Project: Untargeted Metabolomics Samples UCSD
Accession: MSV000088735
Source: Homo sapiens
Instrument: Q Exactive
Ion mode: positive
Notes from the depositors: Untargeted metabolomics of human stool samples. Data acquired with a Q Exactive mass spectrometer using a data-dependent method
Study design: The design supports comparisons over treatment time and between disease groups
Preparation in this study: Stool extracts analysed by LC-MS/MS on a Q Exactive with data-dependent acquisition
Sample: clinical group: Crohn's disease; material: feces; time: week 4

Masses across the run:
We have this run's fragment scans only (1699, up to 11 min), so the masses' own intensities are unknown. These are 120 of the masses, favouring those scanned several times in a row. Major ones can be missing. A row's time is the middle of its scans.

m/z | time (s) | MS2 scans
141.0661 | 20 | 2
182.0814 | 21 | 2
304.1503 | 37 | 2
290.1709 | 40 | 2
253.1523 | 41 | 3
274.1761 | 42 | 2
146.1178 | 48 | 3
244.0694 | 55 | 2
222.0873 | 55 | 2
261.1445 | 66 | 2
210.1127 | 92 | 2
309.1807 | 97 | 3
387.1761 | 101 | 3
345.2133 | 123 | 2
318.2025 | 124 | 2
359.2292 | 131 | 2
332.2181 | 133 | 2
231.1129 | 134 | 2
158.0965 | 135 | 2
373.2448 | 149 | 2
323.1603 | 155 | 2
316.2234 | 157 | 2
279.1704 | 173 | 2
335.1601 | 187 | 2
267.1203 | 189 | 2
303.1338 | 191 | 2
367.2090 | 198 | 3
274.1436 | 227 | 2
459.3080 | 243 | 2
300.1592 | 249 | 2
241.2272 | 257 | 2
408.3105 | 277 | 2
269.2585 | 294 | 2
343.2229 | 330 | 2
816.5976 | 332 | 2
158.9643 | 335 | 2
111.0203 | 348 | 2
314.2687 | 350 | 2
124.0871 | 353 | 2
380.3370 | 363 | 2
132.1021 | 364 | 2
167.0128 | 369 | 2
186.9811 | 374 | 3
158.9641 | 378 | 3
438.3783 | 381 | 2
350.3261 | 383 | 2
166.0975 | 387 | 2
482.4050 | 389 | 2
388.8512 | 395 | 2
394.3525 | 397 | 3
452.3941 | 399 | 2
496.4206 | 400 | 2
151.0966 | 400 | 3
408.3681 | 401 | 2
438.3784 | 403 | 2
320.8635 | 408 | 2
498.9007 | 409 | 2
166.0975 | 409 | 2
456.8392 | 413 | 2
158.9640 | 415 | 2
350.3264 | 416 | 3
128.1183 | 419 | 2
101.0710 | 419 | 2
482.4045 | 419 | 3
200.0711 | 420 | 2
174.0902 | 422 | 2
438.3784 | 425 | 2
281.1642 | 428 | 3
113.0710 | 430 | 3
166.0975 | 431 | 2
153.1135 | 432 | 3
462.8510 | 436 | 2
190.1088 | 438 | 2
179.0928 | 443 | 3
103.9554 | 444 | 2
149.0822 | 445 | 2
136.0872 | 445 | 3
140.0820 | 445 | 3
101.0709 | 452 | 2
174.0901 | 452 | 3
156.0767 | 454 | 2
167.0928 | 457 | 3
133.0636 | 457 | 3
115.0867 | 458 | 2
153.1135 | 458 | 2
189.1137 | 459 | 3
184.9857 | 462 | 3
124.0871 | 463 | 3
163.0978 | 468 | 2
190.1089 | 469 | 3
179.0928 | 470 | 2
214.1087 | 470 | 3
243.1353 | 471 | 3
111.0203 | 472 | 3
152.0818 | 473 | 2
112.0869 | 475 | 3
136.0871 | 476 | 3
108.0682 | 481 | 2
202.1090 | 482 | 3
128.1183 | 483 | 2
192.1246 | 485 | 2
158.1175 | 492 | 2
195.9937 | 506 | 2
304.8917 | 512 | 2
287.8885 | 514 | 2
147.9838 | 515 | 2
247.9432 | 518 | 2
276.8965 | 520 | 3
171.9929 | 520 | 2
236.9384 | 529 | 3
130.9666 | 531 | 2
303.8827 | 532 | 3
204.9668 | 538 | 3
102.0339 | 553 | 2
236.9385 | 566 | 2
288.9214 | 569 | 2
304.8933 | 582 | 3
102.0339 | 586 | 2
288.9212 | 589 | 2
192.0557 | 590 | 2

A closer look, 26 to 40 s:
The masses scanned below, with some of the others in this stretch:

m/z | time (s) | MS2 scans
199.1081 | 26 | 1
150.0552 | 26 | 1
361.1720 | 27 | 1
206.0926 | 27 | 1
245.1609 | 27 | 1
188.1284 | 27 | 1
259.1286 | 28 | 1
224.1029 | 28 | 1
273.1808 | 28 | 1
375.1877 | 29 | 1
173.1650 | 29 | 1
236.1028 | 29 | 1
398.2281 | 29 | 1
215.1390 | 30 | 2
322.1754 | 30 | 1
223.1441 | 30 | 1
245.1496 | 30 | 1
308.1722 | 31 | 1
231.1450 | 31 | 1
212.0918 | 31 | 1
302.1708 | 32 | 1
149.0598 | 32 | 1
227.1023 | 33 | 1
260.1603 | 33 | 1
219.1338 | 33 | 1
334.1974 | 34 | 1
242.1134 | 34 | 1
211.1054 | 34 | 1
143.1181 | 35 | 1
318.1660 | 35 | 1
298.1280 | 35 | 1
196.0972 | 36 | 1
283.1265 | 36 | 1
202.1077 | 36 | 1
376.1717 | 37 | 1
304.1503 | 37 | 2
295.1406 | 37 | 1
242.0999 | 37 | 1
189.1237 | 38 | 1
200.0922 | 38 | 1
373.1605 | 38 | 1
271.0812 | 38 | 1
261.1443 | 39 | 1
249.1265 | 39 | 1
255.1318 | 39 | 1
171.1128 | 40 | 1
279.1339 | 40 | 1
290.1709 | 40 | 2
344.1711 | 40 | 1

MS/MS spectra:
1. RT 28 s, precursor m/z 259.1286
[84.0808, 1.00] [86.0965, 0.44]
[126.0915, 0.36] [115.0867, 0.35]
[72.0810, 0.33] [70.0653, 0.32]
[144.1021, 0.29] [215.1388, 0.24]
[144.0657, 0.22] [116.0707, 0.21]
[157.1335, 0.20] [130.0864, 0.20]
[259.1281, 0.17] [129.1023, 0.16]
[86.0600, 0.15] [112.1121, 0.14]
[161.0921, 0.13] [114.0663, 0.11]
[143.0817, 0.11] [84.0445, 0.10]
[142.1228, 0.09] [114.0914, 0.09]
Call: Ion C11H19N2O5+, likely [M+H]+ of C11H18N2O5; structure open. Confidence 0.89. Likely class: Carboxylic acids and derivatives.
Peaks: 70.0653 = C4H8N+ (C7H11NO5 lost); 72.0810 = C4H10N+ (C7H9NO5 lost); 84.0445 = C4H6NO+ (C7H13NO4 lost); 84.0808 = C5H10N+ (C6H9NO5 lost); 86.0600 = C4H8NO+ (C7H11NO4 lost); 86.0965 = C5H12N+ (C6H7NO5 lost); 112.1121 = C7H14N+ (C4H5NO5 lost); 114.0914 = C6H12NO+ (C5H7NO4 lost); 115.0867 = C5H11N2O+ (C6H8O4 lost); 116.0707 = C5H10NO2+ (C6H9NO3 lost); 126.0915 = C7H12NO+ (C4H7NO4 lost); 129.1023 = C6H13N2O+ (C5H6O4 lost); 130.0864 = C6H12NO2+ (C5H7NO3 lost); 142.1228 = C8H16NO+ (C3H3NO4 lost); 143.0817 = C6H11N2O2+ (C5H8O3 lost); 144.0657 = C6H10NO3+ (C5H9NO2 lost); 144.1021 = C7H14NO2+ (C4H5NO3 lost); 157.1335 = C8H17N2O+ (C3H2O4 lost); 161.0921 = C6H13N2O3+ (C5H6O2 lost); 215.1388 = C10H19N2O3+ (CO2 lost); 259.1281 = C11H19N2O5+ (precursor)

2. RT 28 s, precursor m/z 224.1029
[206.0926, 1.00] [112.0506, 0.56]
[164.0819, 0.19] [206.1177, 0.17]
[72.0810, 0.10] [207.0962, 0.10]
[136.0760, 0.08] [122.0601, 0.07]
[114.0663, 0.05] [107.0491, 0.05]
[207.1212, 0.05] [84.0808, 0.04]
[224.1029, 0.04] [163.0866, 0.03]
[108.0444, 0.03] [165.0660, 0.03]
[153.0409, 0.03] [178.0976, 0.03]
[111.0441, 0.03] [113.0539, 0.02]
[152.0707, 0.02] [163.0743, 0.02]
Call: Ion C10H14N3O3+, likely [M+H]+ of C10H13N3O3; structure open. Confidence 0.78.
Peaks: 72.0810 = C4H10N+ (C6H4N2O3 lost); 84.0808 = C5H10N+ (C5H4N2O3 lost); 107.0491 = C7H7O+ (C3H7N3O2 lost); 112.0506 = C4H6N3O+ (C6H8O2 lost); 114.0663 = C4H8N3O+ (C6H6O2 lost); 122.0601 = C7H8NO+ (C3H6N2O2 lost); 136.0760 = C8H10NO+ (C2H4N2O2 lost); 164.0819 = C8H10N3O+ (C2H4O2 lost); 206.0926 = C10H12N3O2+ (H2O lost); 224.1029 = C10H14N3O3+ (precursor)

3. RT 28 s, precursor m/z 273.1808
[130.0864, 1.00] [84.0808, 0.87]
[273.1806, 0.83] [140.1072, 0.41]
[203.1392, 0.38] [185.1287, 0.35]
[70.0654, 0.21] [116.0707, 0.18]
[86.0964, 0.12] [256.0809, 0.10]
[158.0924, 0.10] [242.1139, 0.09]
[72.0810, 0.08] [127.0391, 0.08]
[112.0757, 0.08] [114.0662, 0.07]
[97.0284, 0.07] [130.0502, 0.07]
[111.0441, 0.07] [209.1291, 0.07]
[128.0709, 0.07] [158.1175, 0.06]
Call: Ion C13H25N2O4+, likely [M+H]+ of C13H24N2O4; structure open. Confidence 0.96. Likely class: Carboxylic acids and derivatives.
Possible structures for C13H24N2O4 [M+H]+ (probability): 0.10 CCCC(=O)NC(CCCCNC(=O)CC)C(=O)O (in silico); 0.05 CCCC(=O)NCCCCC(NC(=O)CC)C(=O)O (in silico); 0.85 other
Peaks: 70.0654 = C4H8N+; 72.0810 = C4H10N+; 84.0808 = C5H10N+ (C8H15NO4 lost); 86.0964 = C5H12N+ (C8H13NO4 lost); 97.0284 = C5H5O2+ (C8H20N2O2 lost); 111.0441 = C6H7O2+ (C7H18N2O2 lost); 112.0757 = C6H10NO+ (C7H15NO3 lost); 116.0707 = C5H10NO2+ (C8H15NO2 lost); 127.0391 = C6H7O3+ (C7H18N2O lost); 128.0709 = C6H10NO2+ (C7H15NO2 lost); 130.0502 = C5H8NO3+ (C8H17NO lost); 130.0864 = C6H12NO2+ (C7H13NO2 lost); 140.1072 = C8H14NO+ (C5H11NO3 lost); 158.1175 = C8H16NO2+ (C5H9NO2 lost); 185.1287 = C9H17N2O2+ (C4H8O2 lost); 203.1392 = C9H19N2O3+ (C4H6O lost); 209.1291 = C11H17N2O2+; 273.1806 = C13H25N2O4+ (precursor)

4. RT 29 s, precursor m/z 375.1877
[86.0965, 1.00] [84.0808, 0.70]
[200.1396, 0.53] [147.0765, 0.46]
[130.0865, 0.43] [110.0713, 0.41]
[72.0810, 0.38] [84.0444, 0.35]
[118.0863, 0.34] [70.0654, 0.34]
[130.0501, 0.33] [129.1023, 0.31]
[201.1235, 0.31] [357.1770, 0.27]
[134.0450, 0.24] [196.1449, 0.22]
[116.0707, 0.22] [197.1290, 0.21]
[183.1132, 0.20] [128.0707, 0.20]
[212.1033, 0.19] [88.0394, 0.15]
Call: Tentatively Asp-Leu-Gln, CC(C)CC(NC(=O)C(N)CC(=O)O)C(=O)NC(CCC(N)=O)C(=O)O or a related isomer (C15H26N4O7, [M+H]+). Confidence 0.51.
Peaks: 70.0654 = C4H8N+; 72.0810 = C4H10N+; 84.0444 = C4H6NO+; 84.0808 = C5H10N+; 86.0965 = C5H12N+; 88.0394 = C3H6NO2+; 110.0713 = C5H8N3+; 116.0707 = C5H10NO2+; 118.0863 = C5H12NO2+; 128.0707 = C6H10NO2+; 129.1023 = C6H13N2O+; 130.0501 = C5H8NO3+; 130.0865 = C6H12NO2+; 134.0450 = C4H8NO4+; 147.0765 = C5H11N2O3+; 183.1132 = C9H15N2O2+ (C6H12N2O5 lost); 196.1449 = C10H18N3O+ (C5H9NO6 lost); 197.1290 = C10H17N2O2+ (C5H10N2O5 lost); 200.1396 = C9H18N3O2+ (C6H9NO5 lost); 201.1235 = C9H17N2O3+ (C6H10N2O4 lost); 212.1033 = C9H14N3O3+ (C6H13NO4 lost); 357.1770 = C15H25N4O6+ (H2O lost)

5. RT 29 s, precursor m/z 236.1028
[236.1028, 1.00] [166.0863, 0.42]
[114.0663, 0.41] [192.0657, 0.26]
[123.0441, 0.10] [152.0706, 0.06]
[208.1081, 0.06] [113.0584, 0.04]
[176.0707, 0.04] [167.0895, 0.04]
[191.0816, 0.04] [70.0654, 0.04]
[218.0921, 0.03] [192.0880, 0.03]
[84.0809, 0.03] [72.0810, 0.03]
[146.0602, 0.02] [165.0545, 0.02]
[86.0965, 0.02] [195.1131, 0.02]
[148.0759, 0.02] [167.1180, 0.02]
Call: Ion C11H14N3O3+, likely [M+H]+ of C11H13N3O3; structure open. Confidence 0.93.
Possible structures for C11H13N3O3 [M+H]+ (probability): 0.21 CN1C(N)=NC(=O)C1Cc1ccc(O)c(O)c1 (in silico); 0.79 other
Peaks: 70.0654 = C4H8N+ (C7H6N2O3 lost); 72.0810 = C4H10N+ (C7H4N2O3 lost); 84.0809 = C5H10N+ (C6H4N2O3 lost); 114.0663 = C4H8N3O+ (C7H6O2 lost); 123.0441 = C7H7O2+ (C4H7N3O lost); 146.0602 = C9H8NO+ (C2H6N2O2 lost); 148.0759 = C9H10NO+ (C2H4N2O2 lost); 152.0706 = C8H10NO2+ (C3H4N2O lost); 165.0545 = C9H9O3+ (C2H5N3 lost); 166.0863 = C9H12NO2+ (C2H2N2O lost); 176.0707 = C10H10NO2+ (CH4N2O lost); 191.0816 = C10H11N2O2+ (CH3NO lost); 192.0657 = C10H10NO3+ (CH4N2 lost); 208.1081 = C10H14N3O2+ (CO lost); 218.0921 = C11H12N3O2+ (H2O lost); 236.1028 = C11H14N3O3+ (precursor)

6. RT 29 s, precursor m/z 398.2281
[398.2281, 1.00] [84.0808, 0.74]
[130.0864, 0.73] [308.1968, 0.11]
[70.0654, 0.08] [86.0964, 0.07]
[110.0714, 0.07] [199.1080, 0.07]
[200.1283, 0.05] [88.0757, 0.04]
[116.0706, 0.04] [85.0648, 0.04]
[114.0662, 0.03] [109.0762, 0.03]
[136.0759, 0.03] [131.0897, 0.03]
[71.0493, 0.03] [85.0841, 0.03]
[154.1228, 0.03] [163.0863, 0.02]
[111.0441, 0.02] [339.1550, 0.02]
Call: Tentatively CCCNC(=O)C1OC1C(=O)NC(C(=O)N1CCCC1C(=O)OC)C(C)CC or a related isomer (C19H31N3O6, [M+H]+). Confidence 0.55.
Peaks: 70.0654 = C4H8N+; 71.0493 = C4H7O+; 84.0808 = C5H10N+; 85.0648 = C5H9O+; 86.0964 = C5H12N+; 88.0757 = C4H10NO+; 109.0762 = C6H9N2+; 110.0714 = C5H8N3+; 114.0662 = C4H8N3O+; 116.0706 = C5H10NO2+; 130.0864 = C6H12NO2+; 136.0759 = C8H10NO+; 199.1080 = C9H15N2O3+ (C10H17NO3 lost); 200.1283 = C10H18NO3+ (C9H14N2O3 lost); 308.1968 = C16H26N3O3+ (C3H6O3 lost); 398.2281 = C19H32N3O6+ (precursor)

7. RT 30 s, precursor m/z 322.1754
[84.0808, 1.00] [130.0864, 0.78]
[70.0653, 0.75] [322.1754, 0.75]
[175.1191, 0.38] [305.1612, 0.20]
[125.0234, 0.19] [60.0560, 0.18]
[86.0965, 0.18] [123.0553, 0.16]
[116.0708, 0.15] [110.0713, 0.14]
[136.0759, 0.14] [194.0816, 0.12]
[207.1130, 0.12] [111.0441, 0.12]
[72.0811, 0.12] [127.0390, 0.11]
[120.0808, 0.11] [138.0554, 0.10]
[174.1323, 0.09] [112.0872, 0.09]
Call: Fragments with one fitting formula: 138.0554 C7H8NO2+, 136.0759 C8H10NO+, 130.0864 C6H12NO2+, 127.0390 C6H7O3+, 125.0234 C6H5O3+, 123.0553 C6H7N2O+, 120.0808 C8H10N+, 116.0708 C5H10NO2+, 112.0872 C5H10N3+, 111.0441 C6H7O2+, 110.0713 C5H8N3+, 86.0965 C5H12N+, 84.0808 C5H10N+, 72.0811 C4H10N+, 70.0653 C4H8N+. Candidate ion formulas, none certain: C16H24N3O4+, score 0.15.

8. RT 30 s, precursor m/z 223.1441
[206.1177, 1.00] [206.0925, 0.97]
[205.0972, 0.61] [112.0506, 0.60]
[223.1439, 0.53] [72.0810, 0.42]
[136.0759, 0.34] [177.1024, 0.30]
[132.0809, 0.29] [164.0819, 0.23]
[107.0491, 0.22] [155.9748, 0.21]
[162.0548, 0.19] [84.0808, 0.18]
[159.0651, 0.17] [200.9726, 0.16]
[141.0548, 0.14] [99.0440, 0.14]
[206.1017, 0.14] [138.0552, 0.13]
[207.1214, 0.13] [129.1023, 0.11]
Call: Ion formula probably C12H19N2O2+.

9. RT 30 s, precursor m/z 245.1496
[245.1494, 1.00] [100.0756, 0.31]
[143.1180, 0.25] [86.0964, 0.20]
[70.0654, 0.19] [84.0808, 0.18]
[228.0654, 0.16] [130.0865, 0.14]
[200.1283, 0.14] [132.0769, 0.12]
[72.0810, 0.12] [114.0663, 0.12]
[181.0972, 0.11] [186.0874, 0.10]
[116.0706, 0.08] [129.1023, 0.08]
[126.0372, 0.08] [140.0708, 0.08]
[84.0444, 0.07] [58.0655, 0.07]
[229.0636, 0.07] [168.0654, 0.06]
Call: Ion C11H21N2O4+, likely [M+H]+ of C11H20N2O4; structure open. Confidence 0.70.
Peaks: 58.0655 = C3H8N+ (C8H13NO4 lost); 70.0654 = C4H8N+ (C7H13NO4 lost); 72.0810 = C4H10N+ (C7H11NO4 lost); 84.0444 = C4H6NO+ (C7H15NO3 lost); 84.0808 = C5H10N+ (C6H11NO4 lost); 86.0964 = C5H12N+ (C6H9NO4 lost); 100.0756 = C5H10NO+ (C6H11NO3 lost); 116.0706 = C5H10NO2+ (C6H11NO2 lost); 129.1023 = C6H13N2O+ (C5H8O3 lost); 130.0865 = C6H12NO2+ (C5H9NO2 lost); 140.0708 = C7H10NO2+ (C4H11NO2 lost); 143.1180 = C7H15N2O+ (C4H6O3 lost); 168.0654 = C8H10NO3+; 181.0972 = C9H13N2O2+; 200.1283 = C10H18NO3+ (CH3NO lost); 245.1494 = C11H21N2O4+ (precursor)

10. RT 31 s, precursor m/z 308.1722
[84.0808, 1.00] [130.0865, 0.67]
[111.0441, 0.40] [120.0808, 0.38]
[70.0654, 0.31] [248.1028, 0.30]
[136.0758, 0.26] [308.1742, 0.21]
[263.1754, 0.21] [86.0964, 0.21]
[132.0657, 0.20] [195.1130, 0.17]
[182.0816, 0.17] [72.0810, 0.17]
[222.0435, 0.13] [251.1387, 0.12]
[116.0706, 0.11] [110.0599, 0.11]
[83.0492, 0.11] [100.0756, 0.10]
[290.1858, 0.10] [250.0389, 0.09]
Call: Ion formula probably C14H22N5O3+. The call may need more than this one scan. Confidence 0.66.
Peaks: 70.0654 = C4H8N+; 72.0810 = C4H10N+; 83.0492 = C5H7O+; 84.0808 = C5H10N+; 86.0964 = C5H12N+; 100.0756 = C5H10NO+; 110.0599 = C6H8NO+ (C8H14N4O2 lost); 111.0441 = C6H7O2+ (C8H15N5O lost); 116.0706 = C5H10NO2+ (C9H12N4O lost); 120.0808 = C8H10N+ (C6H12N4O3 lost); 130.0865 = C6H12NO2+ (C8H10N4O lost); 132.0657 = C5H10NO3+ (C9H12N4 lost); 136.0758 = C8H10NO+ (C6H12N4O2 lost); 182.0816 = C9H12NO3+ (C5H10N4 lost); 195.1130 = C10H15N2O2+ (C4H7N3O lost); 248.1028 = C12H14N3O3+ (C2H8N2 lost); 251.1387 = C13H19N2O3+ (CH3N3 lost); 308.1742 = C14H22N5O3+ (precursor)

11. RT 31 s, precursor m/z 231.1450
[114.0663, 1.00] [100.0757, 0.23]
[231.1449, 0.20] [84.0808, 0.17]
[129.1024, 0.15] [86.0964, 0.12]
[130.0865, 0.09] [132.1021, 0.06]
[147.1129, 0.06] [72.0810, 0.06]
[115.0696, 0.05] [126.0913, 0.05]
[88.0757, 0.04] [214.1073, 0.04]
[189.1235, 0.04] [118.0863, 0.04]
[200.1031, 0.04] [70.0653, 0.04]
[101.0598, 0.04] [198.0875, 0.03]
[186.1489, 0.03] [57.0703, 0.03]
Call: Ion C9H19N4O3+, likely [M+H]+ of C9H18N4O3; structure open. Confidence 0.95. Likely class: Carboxylic acids and derivatives.
Possible structures for C9H18N4O3 [M+H]+ (probability): 0.19 CC(C)C(NC(=O)CN(C)C(=N)N)C(=O)O; 0.05 CC(NC(=N)N)C(=O)NC(C(=O)O)C(C)C (in silico); 0.76 other
Peaks: 72.0810 = C4H10N+ (C5H9N3O3 lost); 84.0808 = C5H10N+ (C4H9N3O3 lost); 86.0964 = C5H12N+ (C4H7N3O3 lost); 88.0757 = C4H10NO+ (C5H9N3O2 lost); 100.0757 = C5H10NO+ (C4H9N3O2 lost); 114.0663 = C4H8N3O+ (C5H11NO2 lost); 118.0863 = C5H12NO2+ (C4H7N3O lost); 126.0913 = C7H12NO+ (C2H7N3O2 lost); 129.1024 = C6H13N2O+ (C3H6N2O2 lost); 130.0865 = C6H12NO2+ (C3H7N3O lost); 132.1021 = C6H14NO2+ (C3H5N3O lost); 147.1129 = C6H15N2O2+ (C3H4N2O lost); 189.1235 = C8H17N2O3+ (CH2N2 lost); 231.1449 = C9H19N4O3+ (precursor)

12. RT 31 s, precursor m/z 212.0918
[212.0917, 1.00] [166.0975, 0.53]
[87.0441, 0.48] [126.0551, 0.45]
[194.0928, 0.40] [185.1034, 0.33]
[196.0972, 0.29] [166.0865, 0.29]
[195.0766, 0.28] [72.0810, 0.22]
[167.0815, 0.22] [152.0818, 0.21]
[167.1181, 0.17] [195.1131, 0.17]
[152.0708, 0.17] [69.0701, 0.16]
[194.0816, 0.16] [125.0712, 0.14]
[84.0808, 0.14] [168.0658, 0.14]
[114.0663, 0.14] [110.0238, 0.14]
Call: Ion formula probably C10H14NO4+.

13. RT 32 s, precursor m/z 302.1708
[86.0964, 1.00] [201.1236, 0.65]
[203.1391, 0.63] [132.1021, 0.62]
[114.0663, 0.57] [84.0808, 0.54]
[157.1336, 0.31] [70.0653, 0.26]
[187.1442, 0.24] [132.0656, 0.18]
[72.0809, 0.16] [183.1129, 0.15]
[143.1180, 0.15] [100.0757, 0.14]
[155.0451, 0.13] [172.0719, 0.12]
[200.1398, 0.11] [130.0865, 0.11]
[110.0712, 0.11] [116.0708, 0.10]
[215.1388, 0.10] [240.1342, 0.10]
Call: Ion C13H24N3O5+, likely [M+H]+ of C13H23N3O5; structure open. Confidence 0.77.
Peaks: 70.0653 = C4H8N+; 72.0809 = C4H10N+; 84.0808 = C5H10N+; 86.0964 = C5H12N+; 100.0757 = C5H10NO+; 110.0712 = C5H8N3+ (C8H16O5 lost); 114.0663 = C4H8N3O+ (C9H16O4 lost); 130.0865 = C6H12NO2+ (C7H12N2O3 lost); 132.0656 = C5H10NO3+ (C8H14N2O2 lost); 132.1021 = C6H14NO2+ (C7H10N2O3 lost); 143.1180 = C7H15N2O+ (C6H9NO4 lost); 155.0451 = C6H7N2O3+ (C7H17NO2 lost); 157.1336 = C8H17N2O+ (C5H7NO4 lost); 172.0719 = C6H10N3O3+ (C7H14O2 lost); 183.1129 = C9H15N2O2+ (C4H9NO3 lost); 187.1442 = C9H19N2O2+ (C4H5NO3 lost); 200.1398 = C9H18N3O2+ (C4H6O3 lost); 201.1236 = C9H17N2O3+ (C4H7NO2 lost); 203.1391 = C9H19N2O3+ (C4H5NO2 lost); 215.1388 = C10H19N2O3+ (C3H5NO2 lost); 240.1342 = C11H18N3O3+ (C2H6O2 lost)

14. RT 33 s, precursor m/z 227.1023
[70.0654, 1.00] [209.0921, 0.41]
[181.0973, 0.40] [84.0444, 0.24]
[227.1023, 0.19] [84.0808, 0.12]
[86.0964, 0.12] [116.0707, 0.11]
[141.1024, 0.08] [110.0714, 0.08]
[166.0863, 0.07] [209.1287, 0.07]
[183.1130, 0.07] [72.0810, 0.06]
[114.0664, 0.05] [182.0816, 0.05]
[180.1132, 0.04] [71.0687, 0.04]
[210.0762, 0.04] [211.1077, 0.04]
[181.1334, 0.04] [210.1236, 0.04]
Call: Likely Cyclo(Pro-Glu), O=C(O)CCC1NC(=O)C2CCCN2C1=O or a close isomer (C10H14N2O4, [M+H]+). Confidence 0.71. Likely class: Carboxylic acids and derivatives.
Peaks: 70.0654 = C4H8N+ (C6H7NO4 lost); 72.0810 = C4H10N+ (C6H5NO4 lost); 84.0444 = C4H6NO+ (C6H9NO3 lost); 84.0808 = C5H10N+ (C5H5NO4 lost); 86.0964 = C5H12N+ (C5H3NO4 lost); 116.0707 = C5H10NO2+ (C5H5NO2 lost); 141.1024 = C7H13N2O+ (C3H2O3 lost); 166.0863 = C9H12NO2+ (CH3NO2 lost); 181.0973 = C9H13N2O2+ (CH2O2 lost); 182.0816 = C9H12NO3+ (CH3NO lost); 183.1130 = C9H15N2O2+ (CO2 lost); 209.0921 = C10H13N2O3+ (H2O lost); 227.1023 = C10H15N2O4+ (precursor)

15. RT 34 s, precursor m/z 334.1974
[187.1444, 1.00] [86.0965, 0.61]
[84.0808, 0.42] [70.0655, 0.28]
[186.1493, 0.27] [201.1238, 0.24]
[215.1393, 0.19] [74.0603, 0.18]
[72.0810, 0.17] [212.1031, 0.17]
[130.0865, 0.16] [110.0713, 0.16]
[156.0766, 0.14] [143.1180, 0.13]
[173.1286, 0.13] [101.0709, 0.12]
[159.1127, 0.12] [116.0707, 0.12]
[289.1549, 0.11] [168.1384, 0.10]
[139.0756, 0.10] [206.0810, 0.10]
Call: Ion formula probably C14H28N3O6+. Confidence 0.55.
Possible structures for C14H27N3O6 [M+H]+ (probability): 0.21 Thr-Ile-Thr, CCC(C)C(NC(=O)C(N)C(C)O)C(=O)NC(C(=O)O)C(C)O; 0.11 Thr-Leu-Thr, CC(C)CC(NC(=O)C(N)C(C)O)C(=O)NC(C(=O)O)C(C)O; 0.07 Thr-Thr-Ile, CCC(C)C(NC(=O)C(NC(=O)C(N)C(C)O)C(C)O)C(=O)O; 0.61 other
Peaks: 70.0655 = C4H8N+; 72.0810 = C4H10N+; 74.0603 = C3H8NO+; 84.0808 = C5H10N+; 86.0965 = C5H12N+; 101.0709 = C4H9N2O+; 110.0713 = C5H8N3+; 116.0707 = C5H10NO2+; 130.0865 = C6H12NO2+; 139.0756 = C8H11O2+ (C6H17N3O4 lost); 143.1180 = C7H15N2O+ (C7H13NO5 lost); 156.0766 = C6H10N3O2+ (C8H18O4 lost); 159.1127 = C7H15N2O2+ (C7H13NO4 lost); 168.1384 = C10H18NO+ (C4H10N2O5 lost); 173.1286 = C8H17N2O2+ (C6H11NO4 lost); 186.1493 = C10H20NO2+ (C4H8N2O4 lost); 187.1444 = C9H19N2O2+ (C5H9NO4 lost); 201.1238 = C9H17N2O3+ (C5H11NO3 lost); 206.0810 = C11H12NO3+; 215.1393 = C10H19N2O3+ (C4H9NO3 lost)

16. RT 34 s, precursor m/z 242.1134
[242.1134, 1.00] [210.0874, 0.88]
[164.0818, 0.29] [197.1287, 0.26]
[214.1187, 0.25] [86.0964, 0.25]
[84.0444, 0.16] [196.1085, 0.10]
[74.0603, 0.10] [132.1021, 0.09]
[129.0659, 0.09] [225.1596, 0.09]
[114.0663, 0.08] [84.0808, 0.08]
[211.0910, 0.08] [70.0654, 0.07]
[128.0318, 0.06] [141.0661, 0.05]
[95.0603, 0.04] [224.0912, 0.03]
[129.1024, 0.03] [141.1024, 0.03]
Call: Ion C10H16N3O4+, likely [M+H]+ of C10H15N3O4; structure open. Confidence 0.95.
Possible structures for C10H15N3O4 [M+H]+ (probability): 0.34 COCCC(=O)NC(Cc1cnc[nH]1)C(=O)O; 0.04 2-imino-3-methylene-5-(carboxy-threoninyl)pyrrolidine, C=C1CC(C(=O)NC(C(=O)O)C(C)O)NC1=N; 0.62 other
Peaks: 70.0654 = C4H8N+ (C6H8N2O4 lost); 74.0603 = C3H8NO+ (C7H8N2O3 lost); 84.0444 = C4H6NO+ (C6H10N2O3 lost); 84.0808 = C5H10N+ (C5H6N2O4 lost); 86.0964 = C5H12N+ (C5H4N2O4 lost); 95.0603 = C5H7N2+ (C5H9NO4 lost); 114.0663 = C4H8N3O+ (C6H8O3 lost); 129.0659 = C5H9N2O2+ (C5H7NO2 lost); 132.1021 = C6H14NO2+ (C4H2N2O2 lost); 141.0661 = C6H9N2O2+ (C4H7NO2 lost); 164.0818 = C8H10N3O+ (C2H6O3 lost); 196.1085 = C9H14N3O2+ (CH2O2 lost); 210.0874 = C9H12N3O3+ (CH4O lost); 214.1187 = C9H16N3O3+ (CO lost); 242.1134 = C10H16N3O4+ (precursor)

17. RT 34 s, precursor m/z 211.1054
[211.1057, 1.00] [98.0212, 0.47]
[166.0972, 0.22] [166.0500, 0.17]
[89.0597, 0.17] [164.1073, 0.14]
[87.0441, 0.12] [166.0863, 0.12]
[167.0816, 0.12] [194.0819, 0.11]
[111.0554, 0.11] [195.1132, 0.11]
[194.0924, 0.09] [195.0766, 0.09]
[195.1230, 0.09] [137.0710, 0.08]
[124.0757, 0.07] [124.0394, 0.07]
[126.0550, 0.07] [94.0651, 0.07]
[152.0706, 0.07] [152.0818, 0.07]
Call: Ion C8H16N2NaO3+, likely [M+Na]+ of C8H16N2O3; structure open. Confidence 0.89. Likely class: Carboxylic acids and derivatives.
Possible structures for C8H16N2O3 [M+Na]+ (probability): 0.10 isoleucylglycine, CCC(C)C(N)C(=O)NCC(=O)O; 0.90 other
Peaks: 87.0441 = C4H7O2+ (C4H9N2NaO lost); 89.0597 = C4H9O2+ (C4H7N2NaO lost); 94.0651 = C6H8N+; 98.0212 = C2H5NNaO2+ (C6H11NO lost); 111.0554 = C5H7N2O+; 124.0394 = C6H6NO2+; 124.0757 = C7H10NO+; 126.0550 = C6H8NO2+; 137.0710 = C7H9N2O+; 152.0706 = C8H10NO2+; 211.1057 = C8H16N2NaO3+ (precursor)

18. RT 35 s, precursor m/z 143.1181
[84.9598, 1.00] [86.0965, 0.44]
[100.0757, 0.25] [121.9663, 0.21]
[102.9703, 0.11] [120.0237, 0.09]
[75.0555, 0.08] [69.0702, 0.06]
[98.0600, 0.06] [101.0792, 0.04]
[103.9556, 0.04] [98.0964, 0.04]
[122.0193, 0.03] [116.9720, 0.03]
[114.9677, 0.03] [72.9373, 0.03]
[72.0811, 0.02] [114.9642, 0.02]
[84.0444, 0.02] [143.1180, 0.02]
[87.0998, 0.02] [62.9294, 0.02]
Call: Ion formula probably C7H15N2O+. Possibly formed in the source. Some main peaks are unassigned, so the spectrum may be mixed.

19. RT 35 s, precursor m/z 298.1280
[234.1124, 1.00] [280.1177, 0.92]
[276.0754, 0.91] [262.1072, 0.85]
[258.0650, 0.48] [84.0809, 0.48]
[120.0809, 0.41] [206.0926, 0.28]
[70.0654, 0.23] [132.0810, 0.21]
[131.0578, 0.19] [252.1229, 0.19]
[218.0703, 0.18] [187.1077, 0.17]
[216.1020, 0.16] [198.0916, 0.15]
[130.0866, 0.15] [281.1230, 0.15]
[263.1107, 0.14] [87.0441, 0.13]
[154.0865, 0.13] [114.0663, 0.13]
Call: Ion C14H20NO6+, likely [M+H]+ of C14H19NO6; structure open. Confidence 0.97. Likely class: Carboxylic acids and derivatives.
Possible structures for C14H19NO6 [M+H]+ (probability): 0.09 O=C(O)C(Cc1ccccc1)NCC(=O)C(O)C(O)CO; 0.06 O=C(O)C(Cc1ccccc1)NCC1(O)OCC(O)C1O; 0.85 other
Peaks: 70.0654 = C4H8N+; 84.0809 = C5H10N+; 87.0441 = C4H7O2+; 120.0809 = C8H10N+ (C6H10O6 lost); 130.0866 = C6H12NO2+ (C8H8O4 lost); 132.0810 = C9H10N+ (C5H10O6 lost); 154.0865 = C8H12NO2+ (C6H8O4 lost); 198.0916 = C13H12NO+; 216.1020 = C13H14NO2+; 234.1124 = C13H16NO3+ (CH2O2 + H2O lost); 252.1229 = C13H18NO4+ (CH2O2 lost); 262.1072 = C14H16NO4+ (2 H2O lost); 280.1177 = C14H18NO5+ (H2O lost)

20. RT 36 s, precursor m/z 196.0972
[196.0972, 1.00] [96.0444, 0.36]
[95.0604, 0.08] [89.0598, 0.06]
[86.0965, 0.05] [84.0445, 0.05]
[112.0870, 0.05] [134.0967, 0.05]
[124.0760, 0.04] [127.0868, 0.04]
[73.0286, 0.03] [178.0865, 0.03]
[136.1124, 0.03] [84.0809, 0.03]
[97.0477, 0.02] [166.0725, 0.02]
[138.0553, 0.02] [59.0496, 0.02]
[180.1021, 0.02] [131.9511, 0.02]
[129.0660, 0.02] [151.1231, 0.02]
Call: The ion is C10H14NO3+. Confidence 0.97.
Peaks: 59.0496 = C3H7O+ (C7H7NO2 lost); 73.0286 = C3H5O2+ (C7H9NO lost); 84.0445 = C4H6NO+ (C6H8O2 lost); 84.0809 = C5H10N+ (C5H4O3 lost); 89.0598 = C4H9O2+ (C6H5NO lost); 96.0444 = C5H6NO+ (C5H8O2 lost); 124.0760 = C7H10NO+ (C3H4O2 lost); 134.0967 = C9H12N+ (CH2O3 lost); 138.0553 = C7H8NO2+ (C3H6O lost); 178.0865 = C10H12NO2+ (H2O lost); 196.0972 = C10H14NO3+ (precursor)

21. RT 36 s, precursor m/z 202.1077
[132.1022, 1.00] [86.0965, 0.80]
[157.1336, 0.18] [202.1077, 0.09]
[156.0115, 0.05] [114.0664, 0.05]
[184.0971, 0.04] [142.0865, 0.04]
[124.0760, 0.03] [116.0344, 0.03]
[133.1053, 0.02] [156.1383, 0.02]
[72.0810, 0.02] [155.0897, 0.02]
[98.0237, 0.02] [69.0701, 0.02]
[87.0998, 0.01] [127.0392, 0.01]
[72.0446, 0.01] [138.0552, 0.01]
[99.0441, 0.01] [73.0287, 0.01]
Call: The ion is C9H16NO4+. Confidence 0.95. Likely class: Carboxylic acids and derivatives.
Peaks: 86.0965 = C5H12N+ (C4H4O4 lost); 132.1022 = C6H14NO2+ (C3H2O2 lost); 142.0865 = C7H12NO2+ (C2H4O2 lost); 184.0971 = C9H14NO3+ (H2O lost); 202.1077 = C9H16NO4+ (precursor)

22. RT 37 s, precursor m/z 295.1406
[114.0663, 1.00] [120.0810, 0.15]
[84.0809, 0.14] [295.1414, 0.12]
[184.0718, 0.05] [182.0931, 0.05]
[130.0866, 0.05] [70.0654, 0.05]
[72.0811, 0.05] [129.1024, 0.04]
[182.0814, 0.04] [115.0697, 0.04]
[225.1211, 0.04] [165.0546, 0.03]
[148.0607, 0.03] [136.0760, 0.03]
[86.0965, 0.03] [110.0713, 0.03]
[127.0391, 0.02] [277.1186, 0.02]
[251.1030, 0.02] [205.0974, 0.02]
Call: Ion formula probably C13H19N4O4+. Confidence 0.51.
Peaks: 70.0654 = C4H8N+; 72.0811 = C4H10N+; 84.0809 = C5H10N+; 114.0663 = C4H8N3O+ (C9H11NO3 lost); 120.0810 = C8H10N+ (C5H9N3O4 lost); 129.1024 = C6H13N2O+ (C7H6N2O3 lost); 130.0866 = C6H12NO2+ (C7H7N3O2 lost); 182.0814 = C9H12NO3+ (C4H7N3O lost); 182.0931 = C8H12N3O2+ (C5H7NO2 lost); 184.0718 = C7H10N3O3+ (C6H9NO lost); 295.1414 = C13H19N4O4+ (precursor)

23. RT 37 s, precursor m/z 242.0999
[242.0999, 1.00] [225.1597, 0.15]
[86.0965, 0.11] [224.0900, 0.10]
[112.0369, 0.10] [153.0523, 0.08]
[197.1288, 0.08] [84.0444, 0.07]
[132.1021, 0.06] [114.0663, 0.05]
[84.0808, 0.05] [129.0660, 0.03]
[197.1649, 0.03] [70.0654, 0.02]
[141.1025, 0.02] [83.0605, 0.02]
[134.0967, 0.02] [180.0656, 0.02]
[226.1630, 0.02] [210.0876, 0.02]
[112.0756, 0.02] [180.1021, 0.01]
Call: The ion is C9H17NNaO5+. Confidence 0.98.
Peaks: 70.0654 = C4H8N+ (C5H9NaO5 lost); 84.0444 = C4H6NO+ (C5H11NaO4 lost); 84.0808 = C5H10N+ (C4H7NaO5 lost); 86.0965 = C5H12N+ (C4H5NaO5 lost); 112.0369 = C3H7NNaO2+ (C6H10O3 lost); 112.0756 = C6H10NO+ (C3H7NaO4 lost); 132.1021 = C6H14NO2+ (C3H3NaO3 lost); 153.0523 = C6H10NaO3+ (C3H7NO2 lost); 224.0900 = C9H15NNaO4+ (H2O lost); 242.0999 = C9H17NNaO5+ (precursor)

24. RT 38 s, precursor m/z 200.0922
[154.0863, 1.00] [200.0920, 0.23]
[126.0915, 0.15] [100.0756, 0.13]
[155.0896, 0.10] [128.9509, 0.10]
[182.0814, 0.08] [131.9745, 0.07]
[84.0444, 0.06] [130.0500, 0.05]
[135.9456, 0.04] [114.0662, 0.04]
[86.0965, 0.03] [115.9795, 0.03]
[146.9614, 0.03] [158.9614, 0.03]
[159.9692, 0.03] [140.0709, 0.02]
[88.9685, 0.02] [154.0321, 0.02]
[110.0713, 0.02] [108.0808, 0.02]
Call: Ion formula probably C9H14NO4+. Confidence 0.88. Likely class: Carboxylic acids and derivatives.
Peaks: 84.0444 = C4H6NO+ (C5H8O3 lost); 100.0756 = C5H10NO+ (C4H4O3 lost); 126.0915 = C7H12NO+ (C2H2O3 lost); 130.0500 = C5H8NO3+ (C4H6O lost); 154.0863 = C8H12NO2+ (CH2O2 lost); 182.0814 = C9H12NO3+ (H2O lost); 200.0920 = C9H14NO4+ (precursor)

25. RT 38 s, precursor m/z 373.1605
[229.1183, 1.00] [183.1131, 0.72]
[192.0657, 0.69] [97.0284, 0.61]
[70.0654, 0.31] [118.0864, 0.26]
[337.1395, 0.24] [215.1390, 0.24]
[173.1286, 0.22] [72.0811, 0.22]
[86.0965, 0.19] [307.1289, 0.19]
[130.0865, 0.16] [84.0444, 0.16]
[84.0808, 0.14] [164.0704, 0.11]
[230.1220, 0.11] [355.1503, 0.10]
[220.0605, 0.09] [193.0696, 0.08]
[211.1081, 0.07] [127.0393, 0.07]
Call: Ion formula probably C16H25N2O8+. Confidence 0.80.
Peaks: 70.0654 = C4H8N+; 72.0811 = C4H10N+; 84.0444 = C4H6NO+; 84.0808 = C5H10N+; 86.0965 = C5H12N+; 97.0284 = C5H5O2+; 118.0864 = C5H12NO2+; 127.0393 = C6H7O3+; 130.0865 = C6H12NO2+; 164.0704 = C9H10NO2+; 173.1286 = C8H17N2O2+; 183.1131 = C9H15N2O2+ (C7H10O6 lost); 192.0657 = C10H10NO3+ (C6H15NO5 lost); 211.1081 = C10H15N2O3+ (C6H10O5 lost); 215.1390 = C10H19N2O3+ (C6H6O5 lost); 229.1183 = C10H17N2O4+ (C6H8O4 lost); 307.1289 = C15H19N2O5+; 337.1395 = C16H21N2O6+ (2 H2O lost); 355.1503 = C16H23N2O7+ (H2O lost)

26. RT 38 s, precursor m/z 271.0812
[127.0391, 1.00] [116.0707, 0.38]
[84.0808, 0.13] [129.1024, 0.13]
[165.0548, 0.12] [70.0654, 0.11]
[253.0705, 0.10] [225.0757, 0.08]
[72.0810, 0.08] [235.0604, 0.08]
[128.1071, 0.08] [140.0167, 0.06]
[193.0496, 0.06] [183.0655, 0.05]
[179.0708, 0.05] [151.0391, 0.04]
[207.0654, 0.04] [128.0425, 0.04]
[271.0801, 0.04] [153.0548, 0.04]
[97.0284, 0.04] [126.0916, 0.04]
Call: Fragments with one fitting formula: 127.0391 C6H7O3+, 116.0707 C5H10NO2+, 84.0808 C5H10N+, 70.0654 C4H8N+.

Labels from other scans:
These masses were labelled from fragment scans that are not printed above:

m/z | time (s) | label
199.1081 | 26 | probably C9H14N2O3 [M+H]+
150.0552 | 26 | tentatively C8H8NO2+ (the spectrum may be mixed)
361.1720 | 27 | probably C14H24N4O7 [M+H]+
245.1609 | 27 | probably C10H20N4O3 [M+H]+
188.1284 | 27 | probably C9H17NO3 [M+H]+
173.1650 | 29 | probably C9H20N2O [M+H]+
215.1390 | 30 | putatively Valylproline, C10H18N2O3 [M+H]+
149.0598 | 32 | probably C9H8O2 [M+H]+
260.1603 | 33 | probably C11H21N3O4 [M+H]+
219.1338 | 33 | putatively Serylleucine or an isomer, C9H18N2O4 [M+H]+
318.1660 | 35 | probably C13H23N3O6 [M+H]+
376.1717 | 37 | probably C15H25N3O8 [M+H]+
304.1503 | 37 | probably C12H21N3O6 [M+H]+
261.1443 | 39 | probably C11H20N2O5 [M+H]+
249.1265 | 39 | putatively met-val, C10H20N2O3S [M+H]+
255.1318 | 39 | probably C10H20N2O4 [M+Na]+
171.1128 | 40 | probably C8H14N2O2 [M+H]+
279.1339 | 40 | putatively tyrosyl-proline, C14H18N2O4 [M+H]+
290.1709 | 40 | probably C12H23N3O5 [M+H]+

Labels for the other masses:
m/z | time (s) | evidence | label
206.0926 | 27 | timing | probably [M+H-H2O]+ of the molecule that gives 224.1029 (C10H13N3O3)
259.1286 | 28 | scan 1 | probably C11H18N2O5 [M+H]+
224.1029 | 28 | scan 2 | probably C10H13N3O3 [M+H]+
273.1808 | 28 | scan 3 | probably C13H24N2O4 [M+H]+
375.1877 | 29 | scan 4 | tentatively Asp-Leu-Gln or an isomer, C15H26N4O7 [M+H]+
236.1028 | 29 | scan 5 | probably C11H13N3O3 [M+H]+
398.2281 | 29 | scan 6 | tentatively CCCNC(=O)C1OC1C(=O)NC(C(=O)N1CCCC1C(=O)OC)C(C)CC or an isomer, C19H31N3O6 [M+H]+
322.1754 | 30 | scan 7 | not assigned
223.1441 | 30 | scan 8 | tentatively C12H19N2O2+
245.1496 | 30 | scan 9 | probably C11H20N2O4 [M+H]+
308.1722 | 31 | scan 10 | tentatively C14H22N5O3+
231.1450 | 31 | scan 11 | probably C9H18N4O3 [M+H]+
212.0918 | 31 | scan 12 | tentatively C10H14NO4+
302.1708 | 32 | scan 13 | probably C13H23N3O5 [M+H]+
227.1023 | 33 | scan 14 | likely Cyclo(Pro-Glu) or an isomer, C10H14N2O4 [M+H]+
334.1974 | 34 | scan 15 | tentatively C14H28N3O6+
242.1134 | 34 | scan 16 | probably C10H15N3O4 [M+H]+
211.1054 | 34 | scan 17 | probably C8H16N2O3 [M+Na]+
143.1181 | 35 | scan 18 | tentatively C7H15N2O+ (the spectrum may be mixed)
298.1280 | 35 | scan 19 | probably C14H19NO6 [M+H]+
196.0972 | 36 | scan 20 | C10H14NO3+
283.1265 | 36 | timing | probably [M+Na]+ of the molecule that gives 261.1443 (C11H20N2O5)
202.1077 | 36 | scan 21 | C9H16NO4+
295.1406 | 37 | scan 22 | tentatively C13H19N4O4+
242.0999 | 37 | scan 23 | C9H17NNaO5+
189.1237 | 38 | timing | probably [M+H]+ of the molecule that gives 211.1054 (C8H16N2O3)
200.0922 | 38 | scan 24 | tentatively C9H14NO4+
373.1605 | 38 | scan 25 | tentatively C16H25N2O8+
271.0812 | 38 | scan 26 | not assigned
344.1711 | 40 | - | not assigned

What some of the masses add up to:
- At 28 s, 2 masses probably come from one molecule, C10H13N3O3: 224.1029 [M+H]+ and 206.0926 [M+H-H2O]+.
- At 34 s, 2 masses probably come from one molecule, C8H16N2O3: 211.1054 [M+Na]+ and 189.1237 [M+H]+.
- At 39 s, 2 masses probably come from one molecule, C11H20N2O5: 261.1443 [M+H]+ and 283.1265 [M+Na]+.